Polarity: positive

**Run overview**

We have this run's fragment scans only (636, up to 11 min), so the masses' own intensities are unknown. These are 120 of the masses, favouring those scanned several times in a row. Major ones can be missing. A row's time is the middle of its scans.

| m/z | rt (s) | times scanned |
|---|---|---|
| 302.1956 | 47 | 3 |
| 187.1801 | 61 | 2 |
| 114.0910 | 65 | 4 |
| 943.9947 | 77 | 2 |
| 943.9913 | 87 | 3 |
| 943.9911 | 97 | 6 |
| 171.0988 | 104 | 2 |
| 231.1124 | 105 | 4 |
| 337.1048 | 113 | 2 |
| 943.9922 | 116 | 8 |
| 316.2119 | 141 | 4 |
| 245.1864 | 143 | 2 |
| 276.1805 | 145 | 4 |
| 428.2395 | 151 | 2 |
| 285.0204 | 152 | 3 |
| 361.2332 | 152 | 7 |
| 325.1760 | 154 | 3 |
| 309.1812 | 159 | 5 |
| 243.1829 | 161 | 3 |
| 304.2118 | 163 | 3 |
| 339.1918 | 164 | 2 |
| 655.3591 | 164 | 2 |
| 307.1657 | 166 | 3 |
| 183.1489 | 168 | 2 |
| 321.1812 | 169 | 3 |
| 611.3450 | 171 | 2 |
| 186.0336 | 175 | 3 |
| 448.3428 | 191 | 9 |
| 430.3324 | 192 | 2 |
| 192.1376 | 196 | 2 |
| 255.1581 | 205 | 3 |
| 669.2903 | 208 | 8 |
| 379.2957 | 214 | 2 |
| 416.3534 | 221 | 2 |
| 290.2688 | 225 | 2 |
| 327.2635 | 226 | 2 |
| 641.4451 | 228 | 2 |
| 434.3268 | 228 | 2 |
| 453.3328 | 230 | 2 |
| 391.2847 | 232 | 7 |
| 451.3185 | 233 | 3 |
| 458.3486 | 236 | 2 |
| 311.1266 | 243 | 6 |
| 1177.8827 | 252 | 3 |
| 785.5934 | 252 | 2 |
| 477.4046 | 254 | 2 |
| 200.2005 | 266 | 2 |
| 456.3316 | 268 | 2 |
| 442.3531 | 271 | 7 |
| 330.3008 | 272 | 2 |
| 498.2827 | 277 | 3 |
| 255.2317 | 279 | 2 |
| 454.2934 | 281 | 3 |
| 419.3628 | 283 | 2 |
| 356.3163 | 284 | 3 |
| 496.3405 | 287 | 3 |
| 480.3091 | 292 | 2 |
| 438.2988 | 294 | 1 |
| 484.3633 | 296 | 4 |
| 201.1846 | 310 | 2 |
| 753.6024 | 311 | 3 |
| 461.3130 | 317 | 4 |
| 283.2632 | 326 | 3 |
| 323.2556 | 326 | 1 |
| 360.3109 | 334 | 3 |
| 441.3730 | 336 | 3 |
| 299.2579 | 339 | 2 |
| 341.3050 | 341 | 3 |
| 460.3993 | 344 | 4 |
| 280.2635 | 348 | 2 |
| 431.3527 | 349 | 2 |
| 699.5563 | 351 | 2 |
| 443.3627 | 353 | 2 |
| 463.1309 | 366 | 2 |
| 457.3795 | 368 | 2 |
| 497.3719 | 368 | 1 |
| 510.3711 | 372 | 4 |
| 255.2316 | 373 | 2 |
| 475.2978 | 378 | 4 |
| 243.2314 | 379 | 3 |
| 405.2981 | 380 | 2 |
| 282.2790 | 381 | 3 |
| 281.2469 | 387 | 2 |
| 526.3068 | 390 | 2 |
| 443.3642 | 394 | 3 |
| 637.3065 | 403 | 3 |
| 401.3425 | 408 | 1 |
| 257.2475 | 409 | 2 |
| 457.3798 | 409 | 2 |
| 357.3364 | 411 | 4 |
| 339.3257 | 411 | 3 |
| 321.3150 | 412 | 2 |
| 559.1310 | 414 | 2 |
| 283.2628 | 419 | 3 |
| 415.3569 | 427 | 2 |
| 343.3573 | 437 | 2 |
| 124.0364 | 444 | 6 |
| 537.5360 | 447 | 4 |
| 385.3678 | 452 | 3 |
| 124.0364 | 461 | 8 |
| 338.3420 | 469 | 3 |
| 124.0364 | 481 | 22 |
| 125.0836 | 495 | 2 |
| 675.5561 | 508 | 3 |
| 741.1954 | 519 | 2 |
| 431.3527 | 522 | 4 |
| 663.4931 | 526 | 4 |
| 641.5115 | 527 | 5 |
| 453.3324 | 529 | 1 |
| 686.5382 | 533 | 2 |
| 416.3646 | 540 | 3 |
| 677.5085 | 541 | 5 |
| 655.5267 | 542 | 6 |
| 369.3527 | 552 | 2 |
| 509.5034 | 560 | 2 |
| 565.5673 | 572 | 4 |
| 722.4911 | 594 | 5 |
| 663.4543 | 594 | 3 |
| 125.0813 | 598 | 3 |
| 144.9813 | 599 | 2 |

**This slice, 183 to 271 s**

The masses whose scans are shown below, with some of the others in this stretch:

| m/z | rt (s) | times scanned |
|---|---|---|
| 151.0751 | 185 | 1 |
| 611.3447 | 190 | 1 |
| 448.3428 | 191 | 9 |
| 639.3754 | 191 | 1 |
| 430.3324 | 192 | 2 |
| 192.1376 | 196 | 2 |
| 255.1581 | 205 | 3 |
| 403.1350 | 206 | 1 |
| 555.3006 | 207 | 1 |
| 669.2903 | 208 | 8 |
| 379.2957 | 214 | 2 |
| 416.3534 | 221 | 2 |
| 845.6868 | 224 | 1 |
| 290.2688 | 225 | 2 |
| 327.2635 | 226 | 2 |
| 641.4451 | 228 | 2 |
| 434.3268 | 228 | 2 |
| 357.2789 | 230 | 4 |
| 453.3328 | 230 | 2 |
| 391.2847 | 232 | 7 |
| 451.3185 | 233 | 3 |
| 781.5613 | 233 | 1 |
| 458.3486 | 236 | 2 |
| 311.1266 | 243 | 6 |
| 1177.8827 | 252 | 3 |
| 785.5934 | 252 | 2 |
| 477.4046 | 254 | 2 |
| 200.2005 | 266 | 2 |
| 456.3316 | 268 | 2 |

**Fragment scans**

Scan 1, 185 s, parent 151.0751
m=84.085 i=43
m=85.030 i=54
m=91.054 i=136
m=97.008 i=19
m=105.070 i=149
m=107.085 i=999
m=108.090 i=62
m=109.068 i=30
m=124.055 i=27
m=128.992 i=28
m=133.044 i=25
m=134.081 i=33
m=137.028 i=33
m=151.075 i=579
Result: Ion C9H11O2+, likely [M+H]+ of C9H10O2; structure open. A better scan would help confirm this. Estimated probability 0.93.
Peak assignments: 91.054 = C7H7+ (C2H4O2 lost); 105.070 = C8H9+ (CH2O2 lost); 107.085 = C8H11+ (CO2 lost); 151.075 = precursor
Structure candidates for C9H10O2 [M+H]+, most likely first: 3,4-Dimethylbenzoic acid, Cc1ccc(C(=O)O)cc1C: 0.09; 3,5-dimethylbenzoic acid, Cc1cc(C)cc(C(=O)O)c1: 0.05; none of these: 0.86

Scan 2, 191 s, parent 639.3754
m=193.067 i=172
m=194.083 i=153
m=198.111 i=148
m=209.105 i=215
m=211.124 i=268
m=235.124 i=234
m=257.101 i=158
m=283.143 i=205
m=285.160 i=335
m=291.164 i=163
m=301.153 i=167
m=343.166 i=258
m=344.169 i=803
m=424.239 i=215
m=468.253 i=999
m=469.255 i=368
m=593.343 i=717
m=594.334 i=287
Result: Ion C35H51N4O7+, likely [M+H]+ of C35H50N4O7; structure open. A better scan would help confirm this. Estimated probability 0.84.
Peak assignments: 194.083 = C13H10N2+•; 198.111 = C8H14N4O2+•; 209.105 = C11H15NO3+•; 211.124 = C14H15N2+; 235.124 = C16H15N2+; 257.101 = C12H17O6+; 283.143 = C17H19N2O2+; 285.160 = C17H21N2O2+; 301.153 = C17H21N2O3+; 343.166 = C19H23N2O4+; 344.169 = C16H26NO7+; 468.253 = C28H36O6+•; 593.343 = C34H47N3O6+•

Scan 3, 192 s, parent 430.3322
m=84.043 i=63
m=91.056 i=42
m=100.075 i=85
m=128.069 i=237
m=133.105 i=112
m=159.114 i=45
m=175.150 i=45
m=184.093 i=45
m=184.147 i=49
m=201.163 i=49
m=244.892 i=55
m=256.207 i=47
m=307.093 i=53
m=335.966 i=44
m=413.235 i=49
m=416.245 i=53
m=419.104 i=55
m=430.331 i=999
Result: Ion formula probably C27H44NO3+.

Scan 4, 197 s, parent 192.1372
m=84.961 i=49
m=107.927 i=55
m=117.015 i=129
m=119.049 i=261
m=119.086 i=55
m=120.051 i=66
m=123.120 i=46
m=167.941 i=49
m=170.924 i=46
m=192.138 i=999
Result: Ion formula probably C12H18NO+.

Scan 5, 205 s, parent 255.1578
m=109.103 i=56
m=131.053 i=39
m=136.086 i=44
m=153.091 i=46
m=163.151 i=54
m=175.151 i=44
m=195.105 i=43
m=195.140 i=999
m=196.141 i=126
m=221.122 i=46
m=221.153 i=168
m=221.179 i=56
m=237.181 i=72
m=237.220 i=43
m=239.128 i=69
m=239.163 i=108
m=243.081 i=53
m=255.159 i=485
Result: Ion formula probably C14H23O4+. A better scan would help confirm this.

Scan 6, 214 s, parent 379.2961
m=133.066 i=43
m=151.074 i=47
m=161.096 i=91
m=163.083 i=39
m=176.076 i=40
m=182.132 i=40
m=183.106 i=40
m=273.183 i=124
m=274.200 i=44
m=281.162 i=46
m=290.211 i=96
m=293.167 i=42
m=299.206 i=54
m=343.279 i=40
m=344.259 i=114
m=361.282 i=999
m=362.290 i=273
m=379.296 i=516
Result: Ion formula probably C22H39N2O3+. Estimated probability 0.55.
Peak assignments: 151.074 = C9H11O2+; 161.096 = C11H13O+; 290.211 = C18H28NO2+ (C4H11NO lost); 344.259 = C22H34NO2+ (H2O + NH3 lost); 361.282 = C22H37N2O2+ (H2O lost); 379.296 = precursor

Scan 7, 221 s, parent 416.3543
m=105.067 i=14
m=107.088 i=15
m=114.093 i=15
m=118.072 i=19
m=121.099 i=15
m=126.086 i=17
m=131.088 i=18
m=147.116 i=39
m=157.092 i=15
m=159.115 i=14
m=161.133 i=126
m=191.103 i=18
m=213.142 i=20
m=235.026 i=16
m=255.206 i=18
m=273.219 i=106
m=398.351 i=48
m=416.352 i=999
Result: Ion formula C27H46NO2+; adduct and structure open.

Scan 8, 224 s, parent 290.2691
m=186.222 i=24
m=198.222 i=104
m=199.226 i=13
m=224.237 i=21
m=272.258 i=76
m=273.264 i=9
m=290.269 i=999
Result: Ion formula C16H36NO3+; adduct and structure open. Estimated probability 1.00.
Peak assignments: 186.222 = C12H28N+; 198.222 = C13H28N+ (C3H8O3 lost); 224.237 = C15H30N+; 272.258 = C16H34NO2+ (H2O lost); 290.269 = precursor

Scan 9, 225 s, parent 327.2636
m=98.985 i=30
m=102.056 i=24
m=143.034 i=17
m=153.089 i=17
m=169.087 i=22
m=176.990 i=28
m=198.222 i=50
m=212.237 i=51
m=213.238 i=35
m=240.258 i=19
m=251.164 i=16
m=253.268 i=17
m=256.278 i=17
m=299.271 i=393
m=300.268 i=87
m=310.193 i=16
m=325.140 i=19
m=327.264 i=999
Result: Ion formula probably C18H35N2O3+. Estimated probability 0.53.
Peak assignments: 102.056 = C4H8NO2+; 198.222 = C13H28N+; 212.237 = C14H30N+; 299.271 = C17H35N2O2+ (CO lost); 327.264 = precursor

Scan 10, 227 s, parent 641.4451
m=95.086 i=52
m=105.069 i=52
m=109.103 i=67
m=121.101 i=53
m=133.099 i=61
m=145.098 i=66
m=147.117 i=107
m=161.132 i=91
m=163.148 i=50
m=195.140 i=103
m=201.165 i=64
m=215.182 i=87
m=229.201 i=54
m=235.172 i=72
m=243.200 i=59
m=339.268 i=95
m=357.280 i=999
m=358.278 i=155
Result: Fragments with one fitting formula: 161.132 C12H17+, 147.117 C11H15+, 121.101 C9H13+, 95.086 C7H11+. No confident formula. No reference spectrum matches.

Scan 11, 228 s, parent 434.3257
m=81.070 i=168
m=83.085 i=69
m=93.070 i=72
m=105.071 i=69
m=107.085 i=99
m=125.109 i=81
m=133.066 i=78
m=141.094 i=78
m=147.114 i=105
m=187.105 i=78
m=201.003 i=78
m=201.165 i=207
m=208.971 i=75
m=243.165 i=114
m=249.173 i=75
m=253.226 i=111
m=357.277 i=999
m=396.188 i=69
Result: Ion C26H44NO4+, likely [M+NH4]+ of C26H40O4; structure open. Estimated probability 0.80.
Peak assignments: 81.070 = C6H9+; 83.085 = C6H11+; 93.070 = C7H9+; 105.071 = C8H9+; 107.085 = C8H11+; 133.066 = C9H9O+; 357.277 = C24H37O2+ (C2H7NO2 lost)
Structure candidates for C26H40O4 [M+NH4]+, most likely first: CC(=O)OC1CCC2(C)C(=CCC3C2CCC2(C)C(C(C)CCC(=O)O)CCC32)C1: 0.22; CC(=O)OC1CCC2(C)C3=CCC4(C)C(C(C)CCC(=O)O)CCC4C3CCC2C1: 0.11; CCC1C(=O)C2C3CCC(C(C)COC(C)=O)C3(C)CCC2C2(C)CCC(=O)CC12: 0.10; none of these: 0.57

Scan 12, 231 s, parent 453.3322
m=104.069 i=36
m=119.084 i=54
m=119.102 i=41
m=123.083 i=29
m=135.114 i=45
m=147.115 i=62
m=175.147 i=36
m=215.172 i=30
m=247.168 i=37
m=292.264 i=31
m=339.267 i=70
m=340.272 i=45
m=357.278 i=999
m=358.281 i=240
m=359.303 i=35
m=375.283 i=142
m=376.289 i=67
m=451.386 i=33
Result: Losses from the precursor: C6H6 to 375.283. Tentative formulas, best first: C25H45N2O5+, score 0.28. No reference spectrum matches.

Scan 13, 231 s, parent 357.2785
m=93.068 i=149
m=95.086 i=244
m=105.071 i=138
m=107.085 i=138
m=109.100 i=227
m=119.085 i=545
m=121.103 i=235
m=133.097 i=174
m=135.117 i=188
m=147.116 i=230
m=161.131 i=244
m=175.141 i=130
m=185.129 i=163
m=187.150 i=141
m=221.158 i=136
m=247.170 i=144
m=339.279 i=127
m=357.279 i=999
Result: Ion formula C24H37O2+; adduct and structure open. Estimated probability 0.98.
Peak assignments: 95.086 = C7H11+; 105.071 = C8H9+; 107.085 = C8H11+; 109.100 = C8H13+; 119.085 = C9H11+; 135.117 = C10H15+; 147.116 = C11H15+; 247.170 = C16H23O2+; 357.279 = precursor

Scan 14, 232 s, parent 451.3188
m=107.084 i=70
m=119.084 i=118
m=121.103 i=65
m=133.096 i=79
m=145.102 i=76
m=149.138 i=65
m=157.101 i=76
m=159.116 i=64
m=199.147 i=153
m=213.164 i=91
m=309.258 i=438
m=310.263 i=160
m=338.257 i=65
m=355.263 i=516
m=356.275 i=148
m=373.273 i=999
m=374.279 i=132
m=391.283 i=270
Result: Losses from the precursor: C6H6 to 373.273. Fragments with one fitting formula: 159.116 C12H15+, 157.101 C12H13+, 145.102 C11H13+. No confident formula. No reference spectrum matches.

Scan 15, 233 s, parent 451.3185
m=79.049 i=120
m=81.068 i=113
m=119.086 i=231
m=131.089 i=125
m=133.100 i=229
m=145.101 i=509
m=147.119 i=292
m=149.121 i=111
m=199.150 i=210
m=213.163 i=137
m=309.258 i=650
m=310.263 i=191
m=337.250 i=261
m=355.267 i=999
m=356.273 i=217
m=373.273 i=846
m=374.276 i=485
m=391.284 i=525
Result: Losses from the precursor: C6H6 to 373.273. Fragments with one fitting formula: 145.101 C11H13+, 119.086 C9H11+. No confident formula. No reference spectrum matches.

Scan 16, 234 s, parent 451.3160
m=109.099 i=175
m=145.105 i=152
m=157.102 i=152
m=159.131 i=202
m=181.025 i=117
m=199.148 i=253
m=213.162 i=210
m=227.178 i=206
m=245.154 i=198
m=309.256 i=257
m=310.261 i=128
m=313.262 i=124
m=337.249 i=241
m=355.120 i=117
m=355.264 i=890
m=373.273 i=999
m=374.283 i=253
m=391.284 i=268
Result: Tentative formulas, best first: C25H43N2O5+, score 0.34. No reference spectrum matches.

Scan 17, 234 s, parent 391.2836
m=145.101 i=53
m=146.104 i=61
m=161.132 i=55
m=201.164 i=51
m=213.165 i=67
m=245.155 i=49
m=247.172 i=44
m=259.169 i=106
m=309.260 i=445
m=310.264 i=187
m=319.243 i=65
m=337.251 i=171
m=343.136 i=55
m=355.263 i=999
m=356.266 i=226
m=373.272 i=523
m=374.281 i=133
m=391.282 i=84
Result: [M+H]+ of C24H38O4; probably 12-Ketolithocholic acid, CC(CCC(=O)O)C1CCC2C3CCC4CC(O)CCC4(C)C3CC(=O)C12C or a near isomer. Estimated probability 0.82. Class: Steroids and steroid derivatives.
Peak assignments: 145.101 = C11H13+; 161.132 = C12H17+; 201.164 = C15H21+; 213.165 = C16H21+; 245.155 = C16H21O2+; 259.169 = C17H23O2+; 319.243 = C24H31+; 337.251 = C24H33O+ (3 H2O lost); 355.263 = C24H35O2+ (2 H2O lost); 373.272 = C24H37O3+ (H2O lost); 374.281 = C24H38O3+•; 391.282 = precursor
Structure candidates for C24H38O4 [M+H]+, most likely first: 12-Ketolithocholic acid, CC(CCC(=O)O)C1CCC2C3CCC4CC(O)CCC4(C)C3CC(=O)C12C: 0.29; CC(CCC(=O)O)C1CCC2C3CCC4CCCCC4(C)C3C(=O)C(O)C12C: 0.07; 3beta-Hydroxy-11-oxo-5beta-cholan-24-oic Acid, CC(CCC(=O)O)C1CCC2C3CCC4CC(O)CCC4(C)C3C(=O)CC12C: 0.04; 3a,7k-chenodeoxy-cholic-acid, CC(CCC(=O)O)C1CCC2C3C(=O)CC4CC(O)CCC4(C)C3CCC12C: 0.04; 7beta-Hydroxy-12-oxo-5beta-cholan-24-oic Acid, CC(CCC(=O)O)C1CCC2C3C(O)CC4CCCCC4(C)C3CC(=O)C12C: 0.04; none of these: 0.52

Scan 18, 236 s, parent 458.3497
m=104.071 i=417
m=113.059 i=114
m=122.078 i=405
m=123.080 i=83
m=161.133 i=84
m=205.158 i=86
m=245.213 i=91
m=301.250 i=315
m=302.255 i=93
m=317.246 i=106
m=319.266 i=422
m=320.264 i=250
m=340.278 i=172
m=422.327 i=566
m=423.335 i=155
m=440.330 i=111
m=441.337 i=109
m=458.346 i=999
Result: Losses from the precursor: 2 H2O to 422.327. Fragments with one fitting formula: 161.133 C12H17+, 104.071 C4H10NO2+. No confident formula. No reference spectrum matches.

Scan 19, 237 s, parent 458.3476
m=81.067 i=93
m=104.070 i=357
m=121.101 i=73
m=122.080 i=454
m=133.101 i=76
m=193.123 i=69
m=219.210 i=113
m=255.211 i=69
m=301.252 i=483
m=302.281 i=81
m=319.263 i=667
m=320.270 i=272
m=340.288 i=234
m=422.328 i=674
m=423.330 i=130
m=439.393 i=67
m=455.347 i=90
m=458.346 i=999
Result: Losses from the precursor: 2 H2O to 422.328. Fragments with one fitting formula: 133.101 C10H13+, 122.080 C4H12NO3+, 121.101 C9H13+, 104.070 C4H10NO2+. No confident formula. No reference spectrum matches.

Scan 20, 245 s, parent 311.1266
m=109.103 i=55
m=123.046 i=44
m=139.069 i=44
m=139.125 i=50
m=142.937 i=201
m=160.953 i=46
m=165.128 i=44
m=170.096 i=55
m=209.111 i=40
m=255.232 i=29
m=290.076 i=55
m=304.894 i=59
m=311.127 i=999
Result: Fragments with one fitting formula: 170.096 C12H12N+, 165.128 C11H17O+. No confident formula. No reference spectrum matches.

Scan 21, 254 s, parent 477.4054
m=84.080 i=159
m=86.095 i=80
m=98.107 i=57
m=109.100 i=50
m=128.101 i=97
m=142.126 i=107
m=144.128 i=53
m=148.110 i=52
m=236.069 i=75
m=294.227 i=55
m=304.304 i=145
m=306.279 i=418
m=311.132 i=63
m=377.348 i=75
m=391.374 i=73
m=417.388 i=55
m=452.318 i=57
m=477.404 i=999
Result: Fragments with one fitting formula: 84.080 C5H10N+. Commonly read as 84.080 (lysine or pipecolate immonium), though other structures fit. No confident formula. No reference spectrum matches.

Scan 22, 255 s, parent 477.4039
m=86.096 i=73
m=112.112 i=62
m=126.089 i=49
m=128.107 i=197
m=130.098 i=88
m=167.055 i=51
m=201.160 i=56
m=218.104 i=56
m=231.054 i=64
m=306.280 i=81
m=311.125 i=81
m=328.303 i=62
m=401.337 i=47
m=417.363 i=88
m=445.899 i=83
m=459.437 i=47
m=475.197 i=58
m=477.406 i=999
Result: Fragments with one fitting formula: 128.107 C7H14NO+, 112.112 C7H14N+, 86.096 C5H12N+. Commonly read as 86.096 (leucine or isoleucine immonium), though other structures fit. No confident formula. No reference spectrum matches.

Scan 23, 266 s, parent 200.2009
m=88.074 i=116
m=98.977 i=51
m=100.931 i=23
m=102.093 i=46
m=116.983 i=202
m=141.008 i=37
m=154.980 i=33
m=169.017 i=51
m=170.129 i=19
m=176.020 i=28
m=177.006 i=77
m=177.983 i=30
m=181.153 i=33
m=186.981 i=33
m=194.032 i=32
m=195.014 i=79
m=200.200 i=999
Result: Ion formula probably C12H26NO+.

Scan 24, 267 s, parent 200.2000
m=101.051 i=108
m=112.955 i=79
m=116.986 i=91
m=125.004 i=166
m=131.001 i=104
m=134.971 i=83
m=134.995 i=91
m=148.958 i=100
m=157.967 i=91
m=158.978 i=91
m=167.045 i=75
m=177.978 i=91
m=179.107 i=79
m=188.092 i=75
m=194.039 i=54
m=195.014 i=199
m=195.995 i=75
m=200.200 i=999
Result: Ion formula probably C12H26NO+. A better scan would help confirm this.

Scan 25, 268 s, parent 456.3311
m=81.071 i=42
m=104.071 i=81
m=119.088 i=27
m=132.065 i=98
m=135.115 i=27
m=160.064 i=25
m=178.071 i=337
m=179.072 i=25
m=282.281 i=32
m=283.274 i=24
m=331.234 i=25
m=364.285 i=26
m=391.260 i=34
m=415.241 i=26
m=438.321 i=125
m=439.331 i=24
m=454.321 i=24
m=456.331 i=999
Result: Ion formula probably C25H46NO6+. Estimated probability 0.80.
Peak assignments: 81.071 = C6H9+; 104.071 = C4H10NO2+; 132.065 = C5H10NO3+; 178.071 = C6H12NO5+; 282.281 = C18H36NO+; 364.285 = C22H38NO3+ (C3H8O3 lost); 438.321 = C25H44NO5+ (H2O lost); 456.331 = precursor

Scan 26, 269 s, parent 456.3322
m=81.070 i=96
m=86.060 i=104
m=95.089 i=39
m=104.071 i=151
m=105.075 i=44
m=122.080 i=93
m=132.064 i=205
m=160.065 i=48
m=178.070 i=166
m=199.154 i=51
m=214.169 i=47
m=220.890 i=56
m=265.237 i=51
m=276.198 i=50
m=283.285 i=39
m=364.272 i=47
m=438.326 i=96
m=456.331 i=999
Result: Ion formula probably C25H46NO6+.

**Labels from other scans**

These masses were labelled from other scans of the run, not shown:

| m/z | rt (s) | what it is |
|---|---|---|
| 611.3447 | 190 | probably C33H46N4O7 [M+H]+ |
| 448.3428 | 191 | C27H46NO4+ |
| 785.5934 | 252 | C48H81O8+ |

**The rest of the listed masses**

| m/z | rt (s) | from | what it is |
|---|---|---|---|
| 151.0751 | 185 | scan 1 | probably C9H10O2 [M+H]+ |
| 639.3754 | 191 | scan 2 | probably C35H50N4O7 [M+H]+ |
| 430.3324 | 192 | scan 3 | tentatively C27H44NO3+ |
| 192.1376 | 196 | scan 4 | tentatively C12H18NO+ |
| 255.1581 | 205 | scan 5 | tentatively C14H23O4+ |
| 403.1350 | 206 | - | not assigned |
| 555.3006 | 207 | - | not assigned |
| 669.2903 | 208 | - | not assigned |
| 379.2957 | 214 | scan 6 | tentatively C22H39N2O3+ |
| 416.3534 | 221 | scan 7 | probably C27H46NO2+ |
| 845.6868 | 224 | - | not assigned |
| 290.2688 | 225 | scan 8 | C16H36NO3+ |
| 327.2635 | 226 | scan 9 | tentatively C18H35N2O3+ |
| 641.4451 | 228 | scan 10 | not assigned |
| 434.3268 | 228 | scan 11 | probably C26H40O4 [M+NH4]+ |
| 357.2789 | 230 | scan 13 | C24H37O2+ |
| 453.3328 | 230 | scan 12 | not assigned |
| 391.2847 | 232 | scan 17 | likely 12-Ketolithocholic acid or an isomer, C24H38O4 [M+H]+ |
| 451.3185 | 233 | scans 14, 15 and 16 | not assigned |
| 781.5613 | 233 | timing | probably [2M+H]+ of the molecule that gives 391.2847 (likely 12-Ketolithocholic acid or an isomer) |
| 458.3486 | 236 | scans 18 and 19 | not assigned |
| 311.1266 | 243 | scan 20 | not assigned |
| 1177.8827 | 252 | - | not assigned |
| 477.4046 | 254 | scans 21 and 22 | not assigned |
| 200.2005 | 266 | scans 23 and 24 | tentatively C12H26NO+ |
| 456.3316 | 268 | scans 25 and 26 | tentatively C25H46NO6+ |

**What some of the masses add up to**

- At 232 s, 2 masses probably come from one molecule, likely 12-Ketolithocholic acid or an isomer (C24H38O4): 391.2847 [M+H]+ and 781.5613 [2M+H]+.